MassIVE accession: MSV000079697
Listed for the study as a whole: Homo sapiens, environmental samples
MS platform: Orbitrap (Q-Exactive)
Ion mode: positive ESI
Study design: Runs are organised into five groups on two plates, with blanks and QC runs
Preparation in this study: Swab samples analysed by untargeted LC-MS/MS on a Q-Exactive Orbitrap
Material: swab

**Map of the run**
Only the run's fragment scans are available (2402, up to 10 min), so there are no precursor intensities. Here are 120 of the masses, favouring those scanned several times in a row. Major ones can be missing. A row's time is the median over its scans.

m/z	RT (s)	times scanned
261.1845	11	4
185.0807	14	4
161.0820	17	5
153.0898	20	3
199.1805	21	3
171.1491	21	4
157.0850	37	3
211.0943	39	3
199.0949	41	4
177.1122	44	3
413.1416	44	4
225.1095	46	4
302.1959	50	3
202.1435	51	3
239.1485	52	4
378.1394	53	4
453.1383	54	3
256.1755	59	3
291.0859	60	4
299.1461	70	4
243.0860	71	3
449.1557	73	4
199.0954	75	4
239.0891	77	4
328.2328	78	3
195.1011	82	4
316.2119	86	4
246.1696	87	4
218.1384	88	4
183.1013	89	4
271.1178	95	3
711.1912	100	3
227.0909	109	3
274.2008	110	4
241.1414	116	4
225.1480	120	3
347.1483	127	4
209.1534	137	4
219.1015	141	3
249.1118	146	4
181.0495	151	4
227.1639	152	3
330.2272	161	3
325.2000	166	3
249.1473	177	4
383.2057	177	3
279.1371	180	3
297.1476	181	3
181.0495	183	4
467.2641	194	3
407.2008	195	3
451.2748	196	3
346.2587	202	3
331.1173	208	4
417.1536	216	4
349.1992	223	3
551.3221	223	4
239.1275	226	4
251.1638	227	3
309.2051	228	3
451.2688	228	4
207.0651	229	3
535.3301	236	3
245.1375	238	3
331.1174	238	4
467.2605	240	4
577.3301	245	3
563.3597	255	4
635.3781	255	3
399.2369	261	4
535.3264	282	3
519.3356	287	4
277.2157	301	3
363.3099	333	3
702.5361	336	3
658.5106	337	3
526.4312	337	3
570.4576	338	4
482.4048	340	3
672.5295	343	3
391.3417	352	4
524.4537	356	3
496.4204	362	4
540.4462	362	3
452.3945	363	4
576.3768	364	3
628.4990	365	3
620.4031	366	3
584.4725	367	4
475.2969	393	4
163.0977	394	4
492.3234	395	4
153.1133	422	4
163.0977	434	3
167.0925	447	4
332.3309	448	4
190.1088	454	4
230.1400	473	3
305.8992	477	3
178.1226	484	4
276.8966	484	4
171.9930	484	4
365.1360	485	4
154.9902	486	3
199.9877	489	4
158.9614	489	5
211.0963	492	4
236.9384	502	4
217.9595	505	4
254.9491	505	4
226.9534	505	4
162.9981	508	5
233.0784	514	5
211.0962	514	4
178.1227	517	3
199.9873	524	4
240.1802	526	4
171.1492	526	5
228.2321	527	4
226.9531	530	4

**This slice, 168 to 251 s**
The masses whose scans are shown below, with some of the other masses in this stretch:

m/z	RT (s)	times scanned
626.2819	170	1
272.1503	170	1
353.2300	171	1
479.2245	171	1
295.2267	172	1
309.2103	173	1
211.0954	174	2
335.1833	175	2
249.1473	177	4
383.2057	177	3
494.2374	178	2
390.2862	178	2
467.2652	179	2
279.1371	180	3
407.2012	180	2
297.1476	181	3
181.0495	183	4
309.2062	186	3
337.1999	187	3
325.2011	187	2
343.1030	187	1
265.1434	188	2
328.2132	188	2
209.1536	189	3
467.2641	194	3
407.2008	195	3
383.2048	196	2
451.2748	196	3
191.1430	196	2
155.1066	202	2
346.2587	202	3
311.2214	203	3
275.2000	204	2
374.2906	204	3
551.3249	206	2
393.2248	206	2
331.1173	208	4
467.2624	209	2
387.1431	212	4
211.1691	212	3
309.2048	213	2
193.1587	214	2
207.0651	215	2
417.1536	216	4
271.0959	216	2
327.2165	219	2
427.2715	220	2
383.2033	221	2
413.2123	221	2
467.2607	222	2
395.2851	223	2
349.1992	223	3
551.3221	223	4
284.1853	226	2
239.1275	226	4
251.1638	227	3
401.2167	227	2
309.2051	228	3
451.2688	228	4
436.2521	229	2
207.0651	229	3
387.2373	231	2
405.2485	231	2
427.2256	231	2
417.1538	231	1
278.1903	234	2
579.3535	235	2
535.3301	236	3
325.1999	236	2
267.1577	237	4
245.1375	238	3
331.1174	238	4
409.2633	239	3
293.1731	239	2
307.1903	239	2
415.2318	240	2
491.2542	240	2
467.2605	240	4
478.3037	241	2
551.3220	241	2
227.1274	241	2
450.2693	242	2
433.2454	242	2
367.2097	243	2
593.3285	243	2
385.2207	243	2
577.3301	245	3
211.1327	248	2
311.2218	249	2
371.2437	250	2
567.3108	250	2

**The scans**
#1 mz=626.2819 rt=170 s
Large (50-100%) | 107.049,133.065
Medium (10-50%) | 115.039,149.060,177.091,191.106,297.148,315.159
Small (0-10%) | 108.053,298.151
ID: Likely formula C30H40O13 ([M+NH4]+, ion C30H44NO13+). Estimated probability 1.00. Class: Diarylheptanoids.
Ranked candidates for C30H40O13 [M+NH4]+: O=C(CCc1ccc(O)cc1)CC(CCc1ccc(O)cc1)OC1OC(CO)C(O)C(O)C1OC1OCC(O)(CO)C1O 0.05; O=C(CCc1ccc(O)cc1)CC(CCc1ccc(O)cc1)OC1OC(COC2OC(CO)C(O)C2O)C(O)C(O)C1O 0.04; O=C(CCc1ccc(O)cc1)CC(CCc1ccc(O)cc1)OC1OC(COC2OCC(O)(CO)C2O)C(O)C(O)C1O 0.04; O=C(CCc1ccc(O)cc1)CC(CCc1ccc(O)cc1)OC1OCC(O)C(OC2OC(CO)C(O)C(O)C2O)C1O 0.03; other 0.84
Peak assignments: m/z 107.049 C7H7O+; m/z 115.039 C5H7O3+; m/z 133.065 C9H9O+; m/z 149.060 C9H9O2+; m/z 177.091 C11H13O2+; m/z 191.106 C12H15O2+; m/z 297.148 C19H21O3+; m/z 315.159 C19H23O4+

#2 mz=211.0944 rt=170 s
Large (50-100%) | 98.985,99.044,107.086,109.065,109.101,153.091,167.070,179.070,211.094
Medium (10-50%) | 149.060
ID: Likely formula C9H16O4 ([M+Na]+, ion C9H16NaO4+). This scan alone may not settle the call. Estimated probability 0.75.
Ranked candidates for C9H16O4 [M+Na]+: Azelaic acid, O=C(O)CCCCCCCC(=O)O 0.09; 4,6-dihydroxy-3,5,7-trimethyloxepan-2-one, CC1OC(=O)C(C)C(O)C(C)C1O 0.03; other 0.88
Peak assignments: m/z 99.044 C5H7O2+ loss of C4H9NaO2; m/z 107.086 C8H11+; m/z 109.065 C7H9O+; m/z 109.101 C8H13+ loss of CH3NaO4; m/z 153.091 C9H13O2+; m/z 211.094 precursor

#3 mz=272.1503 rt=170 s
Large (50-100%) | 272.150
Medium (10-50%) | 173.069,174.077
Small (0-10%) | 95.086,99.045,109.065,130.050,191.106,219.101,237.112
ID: Tentatively 1,N6-4-Oxo-(2E)-nonenal-adenine, CCCCCC(=O)Cc1cnc2c3[nH]cnc3ncn12 (C14H17N5O, [M+H]+). Estimated probability 0.68.
Ranked candidates for C14H17N5O [M+H]+: 1,N6-4-Oxo-(2E)-nonenal-adenine, CCCCCC(=O)Cc1cnc2c3[nH]cnc3ncn12 0.68; other 0.32
Peak assignments: m/z 95.086 C7H11+ loss of C7H7N5O; m/z 109.065 C7H9O+ loss of C7H9N5; m/z 173.069 C8H7N5+•; m/z 174.077 C8H8N5+ loss of C6H10O; m/z 272.150 precursor

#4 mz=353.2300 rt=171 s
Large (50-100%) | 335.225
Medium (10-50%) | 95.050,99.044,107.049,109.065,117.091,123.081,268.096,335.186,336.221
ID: By mass alone: 117.091 C6H13O2+, 109.065 C7H9O+, 107.049 C7H7O+, 99.044 C5H7O2+, 95.050 C6H7O+.

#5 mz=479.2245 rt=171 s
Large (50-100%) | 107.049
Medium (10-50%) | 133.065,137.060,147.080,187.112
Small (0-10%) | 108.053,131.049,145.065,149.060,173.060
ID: Tentatively OCC1OC(OC(CCc2ccc(O)cc2)CC(O)CCc2ccc(O)cc2)C(O)C(O)C1O or a related isomer (C25H34O9, [M+H]+). Estimated probability 0.52.
Ranked candidates for C25H34O9 [M+H]+: OCC1OC(OC(CCc2ccc(O)cc2)CC(O)CCc2ccc(O)cc2)C(O)C(O)C1O 0.19; other 0.81
Peak assignments: m/z 107.049 C7H7O+; m/z 131.049 C9H7O+; m/z 133.065 C9H9O+; m/z 137.060 C8H9O2+; m/z 145.065 C10H9O+; m/z 147.080 C10H11O+; m/z 149.060 C9H9O2+; m/z 173.060 C11H9O2+; m/z 187.112 C13H15O+

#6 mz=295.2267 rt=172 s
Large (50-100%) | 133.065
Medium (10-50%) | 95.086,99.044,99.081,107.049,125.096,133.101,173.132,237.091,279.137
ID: Likely formula C18H30O3 ([M+H]+, ion C18H31O3+). Estimated probability 0.87.
Peak assignments: m/z 95.086 C7H11+; m/z 99.044 C5H7O2+ loss of C13H24O; m/z 99.081 C6H11O+ loss of C12H20O2; m/z 107.049 C7H7O+ loss of C11H24O2; m/z 133.065 C9H9O+; m/z 133.101 C10H13+ loss of C8H18O3

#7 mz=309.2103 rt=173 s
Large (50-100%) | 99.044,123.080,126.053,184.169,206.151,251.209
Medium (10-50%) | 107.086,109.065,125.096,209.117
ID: By mass alone: 109.065 C7H9O+, 107.086 C8H11+, 99.044 C5H7O2+.

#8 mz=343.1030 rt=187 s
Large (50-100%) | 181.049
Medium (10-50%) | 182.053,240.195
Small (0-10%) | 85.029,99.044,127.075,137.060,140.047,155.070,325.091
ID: Best ion formula, uncertain: C15H19O9+. This scan alone may not settle the call. Estimated probability 0.77.
Peak assignments: m/z 85.029 C4H5O2+; m/z 99.044 C5H7O2+; m/z 127.075 C7H11O2+; m/z 137.060 C8H9O2+; m/z 155.070 C8H11O3+ loss of C7H8O6; m/z 181.049 C9H9O4+ loss of C6H10O5; m/z 325.091 C15H17O8+ loss of H2O

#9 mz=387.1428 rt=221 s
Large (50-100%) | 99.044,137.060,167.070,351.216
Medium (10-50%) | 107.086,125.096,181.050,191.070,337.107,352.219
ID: By mass alone: 107.086 C8H11+, 99.044 C5H7O2+.

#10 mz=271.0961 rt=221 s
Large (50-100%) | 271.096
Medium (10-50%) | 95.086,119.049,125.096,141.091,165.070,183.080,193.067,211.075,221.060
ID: Neutral losses: C2H4O2 to 211.075. By mass alone: 95.086 C7H11+.

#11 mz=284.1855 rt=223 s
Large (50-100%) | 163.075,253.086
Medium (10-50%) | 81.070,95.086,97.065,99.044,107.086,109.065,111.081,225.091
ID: Likely formula C15H22O4 ([M+NH4]+, ion C15H26NO4+). Estimated probability 0.90.
Peak assignments: m/z 81.070 C6H9+; m/z 95.086 C7H11+ loss of C8H15NO4; m/z 97.065 C6H9O+ loss of C9H17NO3; m/z 99.044 C5H7O2+ loss of C10H19NO2; m/z 107.086 C8H11+ loss of C7H15NO4; m/z 109.065 C7H9O+ loss of C8H17NO3; m/z 111.081 C7H11O+ loss of C8H15NO3

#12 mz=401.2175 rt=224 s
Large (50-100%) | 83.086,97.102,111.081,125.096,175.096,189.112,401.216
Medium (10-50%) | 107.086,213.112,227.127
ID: Best ion formula, uncertain: C20H33O8+. Estimated probability 0.70.
Peak assignments: m/z 83.086 C6H11+; m/z 97.102 C7H13+; m/z 107.086 C8H11+; m/z 111.081 C7H11O+; m/z 175.096 C8H15O4+; m/z 189.112 C9H17O4+; m/z 213.112 C11H17O4+ loss of C9H16O4; m/z 227.127 C12H19O4+ loss of C8H14O4; m/z 401.216 precursor

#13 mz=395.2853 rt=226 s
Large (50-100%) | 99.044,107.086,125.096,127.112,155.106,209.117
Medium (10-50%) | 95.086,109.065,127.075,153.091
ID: By mass alone: 155.106 C9H15O2+, 127.112 C8H15O+, 127.075 C7H11O2+, 109.065 C7H9O+, 107.086 C8H11+, 99.044 C5H7O2+, 95.086 C7H11+.

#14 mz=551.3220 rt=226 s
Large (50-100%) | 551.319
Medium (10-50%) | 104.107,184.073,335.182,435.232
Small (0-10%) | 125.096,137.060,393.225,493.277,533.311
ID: Neutral losses: H2O to 533.311. By mass alone: 104.107 C5H14NO+. Commonly read as 104.107 (choline), though other structures fit.

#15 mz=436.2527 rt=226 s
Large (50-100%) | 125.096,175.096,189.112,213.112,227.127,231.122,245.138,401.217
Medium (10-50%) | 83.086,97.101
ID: Best ion formula, uncertain: C20H38NO9+.
Peak assignments: m/z 83.086 C6H11+; m/z 97.101 C7H13+; m/z 175.096 C8H15O4+; m/z 189.112 C9H17O4+; m/z 213.112 C11H17O4+; m/z 227.127 C12H19O4+; m/z 231.122 C11H19O5+; m/z 245.138 C12H21O5+ loss of C8H17NO4; m/z 401.217 C20H33O8+ loss of H2O + NH3

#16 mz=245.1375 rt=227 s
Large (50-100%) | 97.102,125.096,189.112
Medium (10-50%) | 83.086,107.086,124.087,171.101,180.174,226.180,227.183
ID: Neutral losses: C6H10O5 to 83.086. Tentative formulas, best first: C12H21O5+ 0.88. The first would be C12H20O5 as [M+H]+. If C12H21O5+: fragment formulas: 189.112 C9H17O4+, 171.101 C9H15O3+, 107.086 C8H11+, 97.102 C7H13+, 83.086 C6H11+.

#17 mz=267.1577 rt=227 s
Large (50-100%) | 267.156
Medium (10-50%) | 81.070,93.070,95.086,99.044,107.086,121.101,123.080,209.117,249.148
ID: Neutral losses: H2O to 249.148, C6H10O4 to 121.101. Tentative formulas, best first: C15H23O4+ 0.85. If C15H23O4+: assigned product ions: 249.148 C15H21O3+, 209.117 C12H17O3+, 121.101 C9H13+, 107.086 C8H11+, 99.044 C5H7O2+, 95.086 C7H11+, 93.070 C7H9+, 81.070 C6H9+.

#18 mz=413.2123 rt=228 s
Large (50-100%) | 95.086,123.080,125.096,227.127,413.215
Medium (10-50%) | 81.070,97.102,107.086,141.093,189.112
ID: By mass alone: 107.086 C8H11+, 97.102 C7H13+, 95.086 C7H11+, 81.070 C6H9+.

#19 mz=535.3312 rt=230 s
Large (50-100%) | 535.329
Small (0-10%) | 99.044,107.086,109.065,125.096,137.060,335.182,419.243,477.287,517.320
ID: Neutral losses: H2O to 517.320. By mass alone: 109.065 C7H9O+, 107.086 C8H11+, 99.044 C5H7O2+.

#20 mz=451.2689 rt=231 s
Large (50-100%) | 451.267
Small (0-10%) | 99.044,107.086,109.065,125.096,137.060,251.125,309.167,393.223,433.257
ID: By mass alone: 109.065 C7H9O+, 107.086 C8H11+, 99.044 C5H7O2+.

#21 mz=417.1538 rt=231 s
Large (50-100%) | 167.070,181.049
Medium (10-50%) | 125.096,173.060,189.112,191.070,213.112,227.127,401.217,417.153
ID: Best ion formula, uncertain: C22H25O8+. Estimated probability 0.56.
Peak assignments: m/z 167.070 C9H11O3+; m/z 173.060 C11H9O2+; m/z 181.049 C9H9O4+; m/z 189.112 C9H17O4+; m/z 191.070 C11H11O3+; m/z 213.112 C11H17O4+; m/z 227.127 C12H19O4+ loss of C10H6O4; m/z 417.153 precursor

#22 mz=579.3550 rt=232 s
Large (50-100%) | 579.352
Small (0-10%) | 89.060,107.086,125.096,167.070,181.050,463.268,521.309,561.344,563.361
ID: Best ion formula, uncertain: C32H51O9+. This scan alone may not settle the call. Estimated probability 0.82.
Peak assignments: m/z 107.086 C8H11+; m/z 167.070 C9H11O3+; m/z 181.050 C9H9O4+; m/z 463.268 C26H39O7+ loss of C6H12O2; m/z 521.309 C29H45O8+ loss of C3H6O; m/z 561.344 C32H49O8+ loss of H2O; m/z 579.352 precursor

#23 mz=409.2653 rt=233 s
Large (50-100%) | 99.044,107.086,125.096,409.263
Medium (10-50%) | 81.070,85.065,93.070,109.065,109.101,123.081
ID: By mass alone: 109.101 C8H13+, 109.065 C7H9O+, 107.086 C8H11+, 99.044 C5H7O2+, 93.070 C7H9+, 85.065 C5H9O+, 81.070 C6H9+.

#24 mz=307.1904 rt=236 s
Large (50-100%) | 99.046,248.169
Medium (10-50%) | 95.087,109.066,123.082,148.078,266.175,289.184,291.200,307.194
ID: The ion is C18H27O4+. This scan alone may not settle the call. Some main peaks are unassigned, so the spectrum may be mixed.

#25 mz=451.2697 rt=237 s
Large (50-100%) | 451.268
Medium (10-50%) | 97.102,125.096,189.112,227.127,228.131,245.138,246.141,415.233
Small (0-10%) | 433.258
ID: By mass alone: 97.102 C7H13+.

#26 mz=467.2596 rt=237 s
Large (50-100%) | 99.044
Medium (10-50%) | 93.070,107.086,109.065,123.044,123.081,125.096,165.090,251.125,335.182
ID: By mass alone: 109.065 C7H9O+, 107.086 C8H11+, 99.044 C5H7O2+, 93.070 C7H9+.

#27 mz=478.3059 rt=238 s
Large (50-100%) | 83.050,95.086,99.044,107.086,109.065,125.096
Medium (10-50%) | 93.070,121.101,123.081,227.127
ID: By mass alone: 121.101 C9H13+, 109.065 C7H9O+, 107.086 C8H11+, 99.044 C5H7O2+, 95.086 C7H11+, 93.070 C7H9+, 83.050 C5H7O+. Tentative formulas, best first: C29H40N3O3+ 0.42.

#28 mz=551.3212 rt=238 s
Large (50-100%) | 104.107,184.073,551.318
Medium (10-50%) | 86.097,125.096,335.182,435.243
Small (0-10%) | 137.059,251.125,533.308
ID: By mass alone: 104.107 C5H14NO+, 86.097 C5H12N+. Commonly read as 104.107 (choline), though other structures fit.

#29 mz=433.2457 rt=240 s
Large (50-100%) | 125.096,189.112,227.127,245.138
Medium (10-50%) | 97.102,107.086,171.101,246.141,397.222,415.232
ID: By mass alone: 107.086 C8H11+, 97.102 C7H13+.

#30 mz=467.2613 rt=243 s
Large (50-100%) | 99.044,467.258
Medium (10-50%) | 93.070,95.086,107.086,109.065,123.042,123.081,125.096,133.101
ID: By mass alone: 133.101 C10H13+, 109.065 C7H9O+, 107.086 C8H11+, 99.044 C5H7O2+, 95.086 C7H11+, 93.070 C7H9+. Tentative formulas, best first: C23H40NaO8+ 0.11. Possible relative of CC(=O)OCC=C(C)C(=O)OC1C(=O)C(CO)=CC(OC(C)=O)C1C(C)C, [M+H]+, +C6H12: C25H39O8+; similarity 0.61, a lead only.

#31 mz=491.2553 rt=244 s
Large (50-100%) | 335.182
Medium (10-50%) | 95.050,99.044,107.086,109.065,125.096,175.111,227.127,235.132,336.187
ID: By mass alone: 109.065 C7H9O+, 107.086 C8H11+, 99.044 C5H7O2+, 95.050 C6H7O+.

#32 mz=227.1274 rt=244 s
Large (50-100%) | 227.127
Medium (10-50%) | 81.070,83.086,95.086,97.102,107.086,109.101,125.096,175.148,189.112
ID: The ion is C12H19O4+. May be an in-source fragment. Estimated probability 0.99.
Peak assignments: m/z 81.070 C6H9+ loss of C6H10O4; m/z 83.086 C6H11+ loss of C6H8O4; m/z 95.086 C7H11+ loss of C5H8O4; m/z 97.102 C7H13+ loss of C5H6O4; m/z 107.086 C8H11+ loss of C4H8O4; m/z 109.101 C8H13+ loss of C4H6O4; m/z 189.112 C9H17O4+ loss of C3H2; m/z 227.127 precursor

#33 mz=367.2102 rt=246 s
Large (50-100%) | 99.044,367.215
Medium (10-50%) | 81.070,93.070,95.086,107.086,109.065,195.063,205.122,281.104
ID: Tentative formulas, best first: C20H31O6+ 0.87. If C20H31O6+: peaks explained: 205.122 C13H17O2+, 109.065 C7H9O+, 107.086 C8H11+, 99.044 C5H7O2+, 95.086 C7H11+, 93.070 C7H9+, 81.070 C6H9+.

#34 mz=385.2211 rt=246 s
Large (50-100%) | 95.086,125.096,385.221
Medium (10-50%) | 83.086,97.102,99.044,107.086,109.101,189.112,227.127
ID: Best ion formula, uncertain: C20H33O7+. This ion alone may not settle the call. Estimated probability 0.83.
Peak assignments: m/z 83.086 C6H11+; m/z 95.086 C7H11+; m/z 97.102 C7H13+; m/z 99.044 C5H7O2+; m/z 107.086 C8H11+; m/z 109.101 C8H13+; m/z 189.112 C9H17O4+ loss of C11H16O3; m/z 227.127 C12H19O4+ loss of C8H14O3; m/z 385.221 precursor

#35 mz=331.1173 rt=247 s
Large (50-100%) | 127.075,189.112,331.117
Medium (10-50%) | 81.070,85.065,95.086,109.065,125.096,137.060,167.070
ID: The ion is C18H19O6+. This scan alone may not settle the call. Estimated probability 0.91.
Peak assignments: m/z 81.070 C6H9+; m/z 85.065 C5H9O+; m/z 95.086 C7H11+; m/z 109.065 C7H9O+; m/z 127.075 C7H11O2+; m/z 137.060 C8H9O2+ loss of C10H10O4; m/z 167.070 C9H11O3+ loss of C9H8O3; m/z 331.117 precursor

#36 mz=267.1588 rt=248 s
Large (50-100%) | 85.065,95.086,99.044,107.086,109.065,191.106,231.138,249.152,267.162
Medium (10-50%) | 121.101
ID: Neutral losses: 2 H2O to 231.138, C6H10O4 to 121.101. By mass alone: 121.101 C9H13+, 109.065 C7H9O+, 107.086 C8H11+, 99.044 C5H7O2+, 95.086 C7H11+, 85.065 C5H9O+.

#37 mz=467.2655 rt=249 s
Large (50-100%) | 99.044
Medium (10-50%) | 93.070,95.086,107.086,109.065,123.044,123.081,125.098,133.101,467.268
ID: By mass alone: 133.101 C10H13+, 109.065 C7H9O+, 107.086 C8H11+, 99.044 C5H7O2+, 95.086 C7H11+, 93.070 C7H9+. Tentative formulas, best first: C25H39O8+ 0.11; C26H35N4O4+ 0.09. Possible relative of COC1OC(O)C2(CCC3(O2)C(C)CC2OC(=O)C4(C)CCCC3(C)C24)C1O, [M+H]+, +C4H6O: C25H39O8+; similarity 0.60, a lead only.

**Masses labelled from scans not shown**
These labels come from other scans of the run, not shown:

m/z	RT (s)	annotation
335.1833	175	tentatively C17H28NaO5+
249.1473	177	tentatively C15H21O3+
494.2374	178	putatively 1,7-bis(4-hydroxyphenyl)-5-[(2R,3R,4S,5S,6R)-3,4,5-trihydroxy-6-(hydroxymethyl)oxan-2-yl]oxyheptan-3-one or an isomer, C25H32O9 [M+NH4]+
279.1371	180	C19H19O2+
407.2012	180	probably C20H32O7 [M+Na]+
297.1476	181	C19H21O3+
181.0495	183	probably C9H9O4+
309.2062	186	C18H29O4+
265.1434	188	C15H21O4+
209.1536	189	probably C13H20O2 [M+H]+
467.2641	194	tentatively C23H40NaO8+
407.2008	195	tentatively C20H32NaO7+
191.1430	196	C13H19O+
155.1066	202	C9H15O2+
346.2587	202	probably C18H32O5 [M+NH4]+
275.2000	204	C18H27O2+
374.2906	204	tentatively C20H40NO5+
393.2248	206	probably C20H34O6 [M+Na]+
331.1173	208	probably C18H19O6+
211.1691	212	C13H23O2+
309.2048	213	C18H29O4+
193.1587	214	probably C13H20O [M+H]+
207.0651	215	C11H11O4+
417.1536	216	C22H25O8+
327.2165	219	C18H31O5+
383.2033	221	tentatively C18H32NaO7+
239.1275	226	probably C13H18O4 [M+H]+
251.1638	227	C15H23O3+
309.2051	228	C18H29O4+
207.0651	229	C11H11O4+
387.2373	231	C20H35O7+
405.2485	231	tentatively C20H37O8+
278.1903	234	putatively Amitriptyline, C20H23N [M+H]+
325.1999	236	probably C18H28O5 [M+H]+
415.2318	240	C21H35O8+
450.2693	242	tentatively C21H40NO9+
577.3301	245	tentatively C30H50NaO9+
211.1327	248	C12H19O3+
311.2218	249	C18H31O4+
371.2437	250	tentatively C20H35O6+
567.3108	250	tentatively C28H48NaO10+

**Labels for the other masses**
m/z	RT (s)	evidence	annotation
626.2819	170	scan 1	probably C30H40O13 [M+NH4]+
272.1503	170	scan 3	tentatively 1,N6-4-Oxo-(2E)-nonenal-adenine, C14H17N5O [M+H]+
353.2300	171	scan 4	unassigned
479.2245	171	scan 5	tentatively OCC1OC(OC(CCc2ccc(O)cc2)CC(O)CCc2ccc(O)cc2)C(O)C(O)C1O or an isomer, C25H34O9 [M+H]+
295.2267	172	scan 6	probably C18H30O3 [M+H]+
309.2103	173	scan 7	unassigned
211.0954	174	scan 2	probably C9H16O4 [M+Na]+
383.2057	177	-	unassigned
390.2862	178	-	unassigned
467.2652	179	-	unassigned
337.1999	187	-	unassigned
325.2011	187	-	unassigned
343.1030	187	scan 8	tentatively C15H19O9+
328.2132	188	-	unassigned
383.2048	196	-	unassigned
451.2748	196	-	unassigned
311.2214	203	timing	probably [M+H-H2O]+ of the molecule that gives 346.2587 (C18H32O5)
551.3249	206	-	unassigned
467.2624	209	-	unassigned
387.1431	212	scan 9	unassigned
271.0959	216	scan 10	unassigned
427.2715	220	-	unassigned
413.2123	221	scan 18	unassigned
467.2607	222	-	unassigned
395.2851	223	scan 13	unassigned
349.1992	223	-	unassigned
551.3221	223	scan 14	unassigned
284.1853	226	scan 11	probably C15H22O4 [M+NH4]+
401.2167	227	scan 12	tentatively C20H33O8+
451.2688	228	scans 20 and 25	unassigned
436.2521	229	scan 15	tentatively C20H38NO9+
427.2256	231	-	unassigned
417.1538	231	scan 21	tentatively C22H25O8+
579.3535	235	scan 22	tentatively C32H51O9+
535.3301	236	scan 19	unassigned
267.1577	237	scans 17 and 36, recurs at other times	unassigned (perhaps background, or a peak's tail)
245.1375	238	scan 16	unassigned
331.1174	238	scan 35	probably C18H19O6+
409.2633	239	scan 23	unassigned
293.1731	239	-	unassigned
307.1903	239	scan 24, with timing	probably [M+H-H2O]+ of the molecule that gives 325.1999 (C18H28O5)
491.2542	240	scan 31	unassigned
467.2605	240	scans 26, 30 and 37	unassigned
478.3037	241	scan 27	unassigned
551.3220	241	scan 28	unassigned
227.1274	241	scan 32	C12H19O4+
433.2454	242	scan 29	unassigned
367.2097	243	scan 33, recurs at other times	unassigned (perhaps background, or a peak's tail)
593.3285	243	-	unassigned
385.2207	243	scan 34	tentatively C20H33O7+

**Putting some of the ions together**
- At 202 s, 2 masses probably come from one molecule, C18H32O5: 346.2587 [M+NH4]+ and 311.2214 [M+H-H2O]+.
- At 236 s, 2 masses probably come from one molecule, C18H28O5: 325.1999 [M+H]+ and 307.1903 [M+H-H2O]+.